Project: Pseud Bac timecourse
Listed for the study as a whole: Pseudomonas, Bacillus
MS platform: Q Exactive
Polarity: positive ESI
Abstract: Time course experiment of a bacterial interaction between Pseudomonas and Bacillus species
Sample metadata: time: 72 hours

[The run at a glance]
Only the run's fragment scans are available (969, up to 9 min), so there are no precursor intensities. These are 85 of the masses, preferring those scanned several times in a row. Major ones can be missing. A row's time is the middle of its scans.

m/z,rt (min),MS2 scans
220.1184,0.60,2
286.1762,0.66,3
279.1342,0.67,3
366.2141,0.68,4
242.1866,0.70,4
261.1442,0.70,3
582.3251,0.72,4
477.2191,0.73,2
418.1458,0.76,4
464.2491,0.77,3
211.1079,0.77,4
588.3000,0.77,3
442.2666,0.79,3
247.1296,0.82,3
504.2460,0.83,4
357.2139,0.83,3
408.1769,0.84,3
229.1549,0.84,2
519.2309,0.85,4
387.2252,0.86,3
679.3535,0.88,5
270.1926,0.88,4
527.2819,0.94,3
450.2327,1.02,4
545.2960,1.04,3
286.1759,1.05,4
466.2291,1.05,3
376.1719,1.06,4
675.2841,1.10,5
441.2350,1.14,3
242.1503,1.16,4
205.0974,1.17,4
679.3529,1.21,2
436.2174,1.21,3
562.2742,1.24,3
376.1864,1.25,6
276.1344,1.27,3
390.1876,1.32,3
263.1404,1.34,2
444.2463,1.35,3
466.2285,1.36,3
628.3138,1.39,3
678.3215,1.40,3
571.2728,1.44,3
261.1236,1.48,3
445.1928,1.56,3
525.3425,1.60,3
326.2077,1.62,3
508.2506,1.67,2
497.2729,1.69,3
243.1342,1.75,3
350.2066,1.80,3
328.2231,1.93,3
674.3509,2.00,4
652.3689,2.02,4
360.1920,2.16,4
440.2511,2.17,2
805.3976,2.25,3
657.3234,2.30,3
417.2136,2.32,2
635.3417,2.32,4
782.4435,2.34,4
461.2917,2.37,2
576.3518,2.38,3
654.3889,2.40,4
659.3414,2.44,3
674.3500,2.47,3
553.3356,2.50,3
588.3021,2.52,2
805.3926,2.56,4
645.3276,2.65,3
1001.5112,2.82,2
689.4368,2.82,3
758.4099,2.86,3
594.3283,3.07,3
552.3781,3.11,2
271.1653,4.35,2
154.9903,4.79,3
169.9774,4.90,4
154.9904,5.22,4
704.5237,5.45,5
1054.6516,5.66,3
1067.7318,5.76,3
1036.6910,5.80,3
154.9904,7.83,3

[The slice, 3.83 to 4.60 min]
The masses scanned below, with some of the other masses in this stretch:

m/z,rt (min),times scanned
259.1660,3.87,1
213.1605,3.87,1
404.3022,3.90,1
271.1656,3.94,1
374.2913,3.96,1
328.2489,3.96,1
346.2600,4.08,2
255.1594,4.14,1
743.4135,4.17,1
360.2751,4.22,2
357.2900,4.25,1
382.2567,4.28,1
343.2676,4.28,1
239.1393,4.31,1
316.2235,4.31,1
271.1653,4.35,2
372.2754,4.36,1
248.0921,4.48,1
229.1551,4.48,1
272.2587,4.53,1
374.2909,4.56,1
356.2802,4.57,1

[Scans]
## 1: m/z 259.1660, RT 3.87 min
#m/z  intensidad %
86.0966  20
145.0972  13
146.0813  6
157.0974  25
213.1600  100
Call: [M+H]+ of C12H22N2O4; a weak lead is CC(C)CC(=NO)C(=O)NC(CC(C)C)C(=O)O or something close to it. Confidence 0.59. Class: Carboxylic acids and derivatives.
Peak assignments:
86.0966 = C5H12N+ (C7H11NO4 lost)
145.0972 = C6H13N2O2+ (C6H10O2 lost)
146.0813 = C6H12NO3+ (C6H11NO lost)
157.0974 = C7H13N2O2+ (C5H10O2 lost)
213.1600 = C11H21N2O2+ (CH2O2 lost)

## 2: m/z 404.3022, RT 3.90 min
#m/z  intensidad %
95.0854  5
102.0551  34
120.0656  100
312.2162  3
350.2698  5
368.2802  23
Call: C21H42NO6+; most likely C21H41NO6 as [M+H]+. No structure assigned. Confidence 0.87.
Peak assignments:
95.0854 = C7H11+
102.0551 = C4H8NO2+
120.0656 = C4H10NO3+
350.2698 = C21H36NO3+ (3 H2O lost)
368.2802 = C21H38NO4+ (2 H2O lost)

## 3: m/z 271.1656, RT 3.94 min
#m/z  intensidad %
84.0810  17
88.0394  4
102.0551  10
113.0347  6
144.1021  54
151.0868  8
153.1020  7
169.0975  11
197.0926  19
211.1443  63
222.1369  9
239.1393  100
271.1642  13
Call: C13H23N2O4+; most likely C13H22N2O4 as [M+H]+. No structure assigned. Confidence 0.91. Class: Carboxylic acids and derivatives.
Peak assignments:
84.0810 = C5H10N+ (C8H13NO4 lost)
88.0394 = C3H6NO2+ (C10H17NO2 lost)
102.0551 = C4H8NO2+ (C9H15NO2 lost)
113.0347 = C4H5N2O2+ (C9H18O2 lost)
144.1021 = C7H14NO2+ (C6H9NO2 lost)
151.0868 = C8H11N2O+ (C5H12O3 lost)
153.1020 = C8H13N2O+ (C5H10O3 lost)
169.0975 = C8H13N2O2+ (C5H10O2 lost)
197.0926 = C9H13N2O3+ (C4H10O lost)
211.1443 = C11H19N2O2+ (C2H4O2 lost)
239.1393 = C12H19N2O3+ (CH4O lost)
271.1642 = C13H23N2O4+ (precursor)

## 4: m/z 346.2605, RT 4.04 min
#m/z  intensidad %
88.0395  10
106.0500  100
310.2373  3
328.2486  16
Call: C18H36NO5+; most likely C18H35NO5 as [M+H]+. No structure assigned. Confidence 1.00. Class: Carboxylic acids and derivatives.
Peak assignments:
88.0395 = C3H6NO2+
106.0500 = C3H8NO3+
328.2486 = C18H34NO4+ (H2O lost)

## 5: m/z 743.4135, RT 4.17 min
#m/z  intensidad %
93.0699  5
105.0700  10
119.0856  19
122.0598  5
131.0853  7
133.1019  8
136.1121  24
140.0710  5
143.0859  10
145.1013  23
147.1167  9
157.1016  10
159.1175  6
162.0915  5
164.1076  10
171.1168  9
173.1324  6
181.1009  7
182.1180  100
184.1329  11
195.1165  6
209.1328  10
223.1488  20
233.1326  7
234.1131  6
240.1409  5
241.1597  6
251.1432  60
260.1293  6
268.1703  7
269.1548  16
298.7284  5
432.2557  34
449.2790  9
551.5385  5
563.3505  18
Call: [M+H]+ of C40H58N2O11; a weak lead is CC(C=CC=CC=CCNC(=O)C(CC(C)C)OC1OC(CO)C(O)C(O)C1O)=CC=CC=C(C)C(O)CC(=O)NC(C)=CC=CC=CC(C)C(=O)O or something close to it. Confidence 0.52.
Possible structures for C40H58N2O11 [M+H]+ (probability):
CC(C=CC=CC=CCNC(=O)C(CC(C)C)OC1OC(CO)C(O)C(O)C1O)=CC=CC=C(C)C(O)CC(=O)NC(C)=CC=CC=CC(C)C(=O)O (0.35)
CC(C=CC=CC=CCNC(=O)C(O)CC(C)C)=CC=CC=C(C)C(O)CC(=O)NC(C)=CC=CC=CC(C)C(=O)OC1OC(CO)C(O)C(O)C1O (0.08)
none of these (0.57)
Peak assignments:
93.0699 = C7H9+
105.0700 = C8H9+
119.0856 = C9H11+
122.0598 = C7H8NO+
131.0853 = C10H11+
133.1019 = C10H13+
136.1121 = C9H14N+
140.0710 = C7H10NO2+
143.0859 = C11H11+
145.1013 = C11H13+
147.1167 = C11H15+
157.1016 = C12H13+
159.1175 = C12H15+
162.0915 = C10H12NO+
164.1076 = C10H14NO+
171.1168 = C13H15+
173.1324 = C13H17+
181.1009 = C14H13+
182.1180 = C10H16NO2+
184.1329 = C10H18NO2+
195.1165 = C15H15+
209.1328 = C16H17+
223.1488 = C17H19+
233.1326 = C18H17+
234.1131 = C13H16NO3+
241.1597 = C17H21O+
251.1432 = C18H19O+
260.1293 = C15H18NO3+
268.1703 = C18H22NO+
269.1548 = C18H21O2+
449.2790 = C28H37N2O3+

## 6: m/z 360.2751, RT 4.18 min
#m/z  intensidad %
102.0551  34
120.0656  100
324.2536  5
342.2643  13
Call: C19H38NO5+; most likely C19H37NO5 as [M+H]+. No structure assigned. Confidence 0.99.
Possible structures for C19H37NO5 [M+H]+ (probability):
CC(O)C(NC(=O)CCCCCCCCCCCCCCO)C(=O)O (in silico) (0.09)
CCCCCCCCCCCCC(O)CC(=O)NC(C(=O)O)C(C)O (in silico) (0.05)
4-hydroxy-2-(3-hydroxypentadecanoylamino)butanoic acid, CCCCCCCCCCCCC(O)CC(=O)NC(CCO)C(=O)O (in silico) (0.03)
none of these (0.83)
Peak assignments:
102.0551 = C4H8NO2+
120.0656 = C4H10NO3+
324.2536 = C19H34NO3+ (2 H2O lost)
342.2643 = C19H36NO4+ (H2O lost)

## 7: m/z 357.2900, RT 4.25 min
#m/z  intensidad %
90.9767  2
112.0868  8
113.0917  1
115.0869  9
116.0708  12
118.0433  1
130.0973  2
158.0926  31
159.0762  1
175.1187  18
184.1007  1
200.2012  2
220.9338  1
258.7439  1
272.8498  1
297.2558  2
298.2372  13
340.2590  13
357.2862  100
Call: Fragments with one fitting formula: 130.0973 C5H12N3O+, 116.0708 C5H10NO2+, 115.0869 C5H11N2O+, 112.0868 C5H10N3+. No formula scored well. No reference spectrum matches.

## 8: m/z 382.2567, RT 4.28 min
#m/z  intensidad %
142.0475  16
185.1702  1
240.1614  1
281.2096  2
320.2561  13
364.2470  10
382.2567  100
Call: Elutes with scan 6, and together they fit one molecule, C19H37NO5, as [M+H]+ there and [M+Na]+ here. That would make the ion C19H37NNaO5+.
Possible structures for C19H37NO5 [M+Na]+ (probability):
CCCCCCCCCCCCC(O)CC(=O)NC(C(=O)O)C(C)O (in silico) (0.14)
none of these (0.86)
Peak assignments:
142.0475 = C4H9NNaO3+
281.2096 = C15H30NaO3+ (C4H7NO2 lost)
320.2561 = C18H35NNaO2+ (CH2O3 lost)
364.2470 = C19H35NNaO4+ (H2O lost)
382.2567 = C19H37NNaO5+ (precursor)

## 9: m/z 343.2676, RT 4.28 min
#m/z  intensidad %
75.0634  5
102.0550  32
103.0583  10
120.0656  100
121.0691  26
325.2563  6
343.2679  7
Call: Fragments with one fitting formula: 120.0656 C4H10NO3+, 102.0550 C4H8NO2+. No formula scored well. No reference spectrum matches.

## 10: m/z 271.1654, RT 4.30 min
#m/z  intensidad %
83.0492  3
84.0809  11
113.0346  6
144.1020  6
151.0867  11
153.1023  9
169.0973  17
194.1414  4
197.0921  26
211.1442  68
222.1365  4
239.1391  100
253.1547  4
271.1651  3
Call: C13H23N2O4+; most likely C13H22N2O4 as [M+H]+. No structure assigned. Confidence 0.91.
Peak assignments:
84.0809 = C5H10N+ (C8H13NO4 lost)
113.0346 = C4H5N2O2+ (C9H18O2 lost)
144.1020 = C7H14NO2+ (C6H9NO2 lost)
151.0867 = C8H11N2O+ (C5H12O3 lost)
153.1023 = C8H13N2O+ (C5H10O3 lost)
169.0973 = C8H13N2O2+ (C5H10O2 lost)
197.0921 = C9H13N2O3+ (C4H10O lost)
211.1442 = C11H19N2O2+ (C2H4O2 lost)
239.1391 = C12H19N2O3+ (CH4O lost)
271.1651 = C13H23N2O4+ (precursor)

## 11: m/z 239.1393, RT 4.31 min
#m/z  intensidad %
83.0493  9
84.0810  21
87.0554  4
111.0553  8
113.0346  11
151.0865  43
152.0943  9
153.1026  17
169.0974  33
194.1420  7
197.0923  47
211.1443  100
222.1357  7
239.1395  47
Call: Ion formula C12H19N2O3+; adduct and structure open. Confidence 0.96.
Peak assignments:
83.0493 = C5H7O+ (C7H12N2O2 lost)
84.0810 = C5H10N+ (C7H9NO3 lost)
111.0553 = C5H7N2O+ (C7H12O2 lost)
113.0346 = C4H5N2O2+ (C8H14O lost)
151.0865 = C8H11N2O+ (C4H8O2 lost)
153.1026 = C8H13N2O+ (C4H6O2 lost)
169.0974 = C8H13N2O2+ (C4H6O lost)
197.0923 = C9H13N2O3+ (C3H6 lost)
211.1443 = C11H19N2O2+ (CO lost)
239.1395 = C12H19N2O3+ (precursor)

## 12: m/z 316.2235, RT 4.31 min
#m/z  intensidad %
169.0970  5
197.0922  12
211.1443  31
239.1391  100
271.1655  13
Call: Ion formula probably C15H30N3O4+. Confidence 0.53.
Peak assignments:
169.0970 = C8H13N2O2+ (C7H17NO2 lost)
211.1443 = C11H19N2O2+ (C4H11NO2 lost)
239.1391 = C12H19N2O3+
271.1655 = C13H23N2O4+ (C2H7N lost)

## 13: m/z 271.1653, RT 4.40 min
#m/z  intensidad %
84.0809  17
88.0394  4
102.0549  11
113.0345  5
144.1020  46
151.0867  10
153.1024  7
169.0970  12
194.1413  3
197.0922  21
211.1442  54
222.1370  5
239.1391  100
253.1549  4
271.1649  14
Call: C13H23N2O4+; most likely C13H22N2O4 as [M+H]+. No structure assigned. Confidence 0.91. Class: Carboxylic acids and derivatives.
Peak assignments:
84.0809 = C5H10N+ (C8H13NO4 lost)
102.0549 = C4H8NO2+ (C9H15NO2 lost)
113.0345 = C4H5N2O2+ (C9H18O2 lost)
144.1020 = C7H14NO2+ (C6H9NO2 lost)
151.0867 = C8H11N2O+ (C5H12O3 lost)
153.1024 = C8H13N2O+ (C5H10O3 lost)
169.0970 = C8H13N2O2+ (C5H10O2 lost)
197.0922 = C9H13N2O3+ (C4H10O lost)
211.1442 = C11H19N2O2+ (C2H4O2 lost)
239.1391 = C12H19N2O3+ (CH4O lost)
271.1649 = C13H23N2O4+ (precursor)

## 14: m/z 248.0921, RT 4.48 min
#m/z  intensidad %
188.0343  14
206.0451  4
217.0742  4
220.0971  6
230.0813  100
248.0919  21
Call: C13H14NO4+; most likely C13H13NO4 as [M+H]+. No structure assigned. Confidence 0.88.
Peak assignments:
188.0343 = C10H6NO3+ (C3H8O lost)
220.0971 = C12H14NO3+ (CO lost)
230.0813 = C13H12NO3+ (H2O lost)
248.0919 = C13H14NO4+ (precursor)

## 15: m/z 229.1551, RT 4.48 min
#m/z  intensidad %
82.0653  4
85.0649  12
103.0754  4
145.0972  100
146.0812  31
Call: Ion formula probably C11H21N2O3+. Confidence 0.84.
Possible structures for C11H20N2O3 [M+H]+ (probability):
Oximoaspergillimide, CC(C)CC(=O)NC(=O)C(CC(C)C)=NO (0.35)
none of these (0.65)
Peak assignments:
85.0649 = C5H9O+ (C6H12N2O2 lost)
145.0972 = C6H13N2O2+ (C5H8O lost)
146.0812 = C6H12NO3+ (C5H9N lost)

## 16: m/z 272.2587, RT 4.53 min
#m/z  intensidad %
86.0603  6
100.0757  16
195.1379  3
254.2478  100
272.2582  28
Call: C16H34NO2+; most likely C16H33NO2 as [M+H]+. No structure assigned. Confidence 0.80.
Possible structures for C16H33NO2 [M+H]+ (probability):
CCCCCCCCCCCCN1CCOC(O)C1 (in silico) (0.11)
none of these (0.89)
Peak assignments:
86.0603 = C4H8NO+ (C12H26O lost)
100.0757 = C5H10NO+ (C11H24O lost)
254.2478 = C16H32NO+ (H2O lost)
272.2582 = C16H34NO2+ (precursor)

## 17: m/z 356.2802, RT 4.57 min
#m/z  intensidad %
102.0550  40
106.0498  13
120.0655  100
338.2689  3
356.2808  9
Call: Probably FA 17:1 amide of serine, C20H37NO4, as [M+H]+. Confidence 0.79.
Peak assignments:
102.0550 = C4H8NO2+
106.0498 = C3H8NO3+
120.0655 = C4H10NO3+
356.2808 = C20H38NO4+ (precursor)

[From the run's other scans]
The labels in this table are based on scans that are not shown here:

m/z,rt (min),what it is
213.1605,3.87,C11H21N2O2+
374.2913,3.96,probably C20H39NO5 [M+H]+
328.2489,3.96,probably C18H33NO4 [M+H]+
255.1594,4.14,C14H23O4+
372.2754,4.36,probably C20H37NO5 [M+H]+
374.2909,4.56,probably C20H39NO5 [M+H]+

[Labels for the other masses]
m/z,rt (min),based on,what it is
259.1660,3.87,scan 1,"tentatively CC(C)CC(=NO)C(=O)NC(CC(C)C)C(=O)O or an isomer, C12H22N2O4 [M+H]+"
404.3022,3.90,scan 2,probably C21H41NO6 [M+H]+
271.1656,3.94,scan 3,probably C13H22N2O4 [M+H]+
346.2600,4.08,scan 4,probably C18H35NO5 [M+H]+
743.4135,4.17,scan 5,"tentatively CC(C=CC=CC=CCNC(=O)C(CC(C)C)OC1OC(CO)C(O)C(O)C1O)=CC=CC=C(C)C(O)CC(=O)NC(C)=CC=CC=CC(C)C(=O)O or an isomer, C40H58N2O11 [M+H]+"
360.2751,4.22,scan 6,probably C19H37NO5 [M+H]+
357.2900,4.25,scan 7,unknown
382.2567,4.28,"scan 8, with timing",probably [M+Na]+ of the molecule that gives 360.2751 (C19H37NO5)
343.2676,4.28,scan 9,unknown
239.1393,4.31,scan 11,C12H19N2O3+
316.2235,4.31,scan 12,tentatively C15H30N3O4+
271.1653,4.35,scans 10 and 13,probably C13H22N2O4 [M+H]+
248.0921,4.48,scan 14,probably C13H13NO4 [M+H]+
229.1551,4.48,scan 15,tentatively C11H21N2O3+
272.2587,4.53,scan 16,probably C16H33NO2 [M+H]+
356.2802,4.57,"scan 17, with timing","likely FA 17:1 amide of serine, C20H37NO4 [M+H]+, though it may just be [M+H-H2O]+ of the molecule that gives 374.2909 (C20H39NO5)"

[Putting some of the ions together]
- At 4.22 min, 2 masses probably come from one molecule, C19H37NO5: 360.2751 [M+H]+ and 382.2567 [M+Na]+.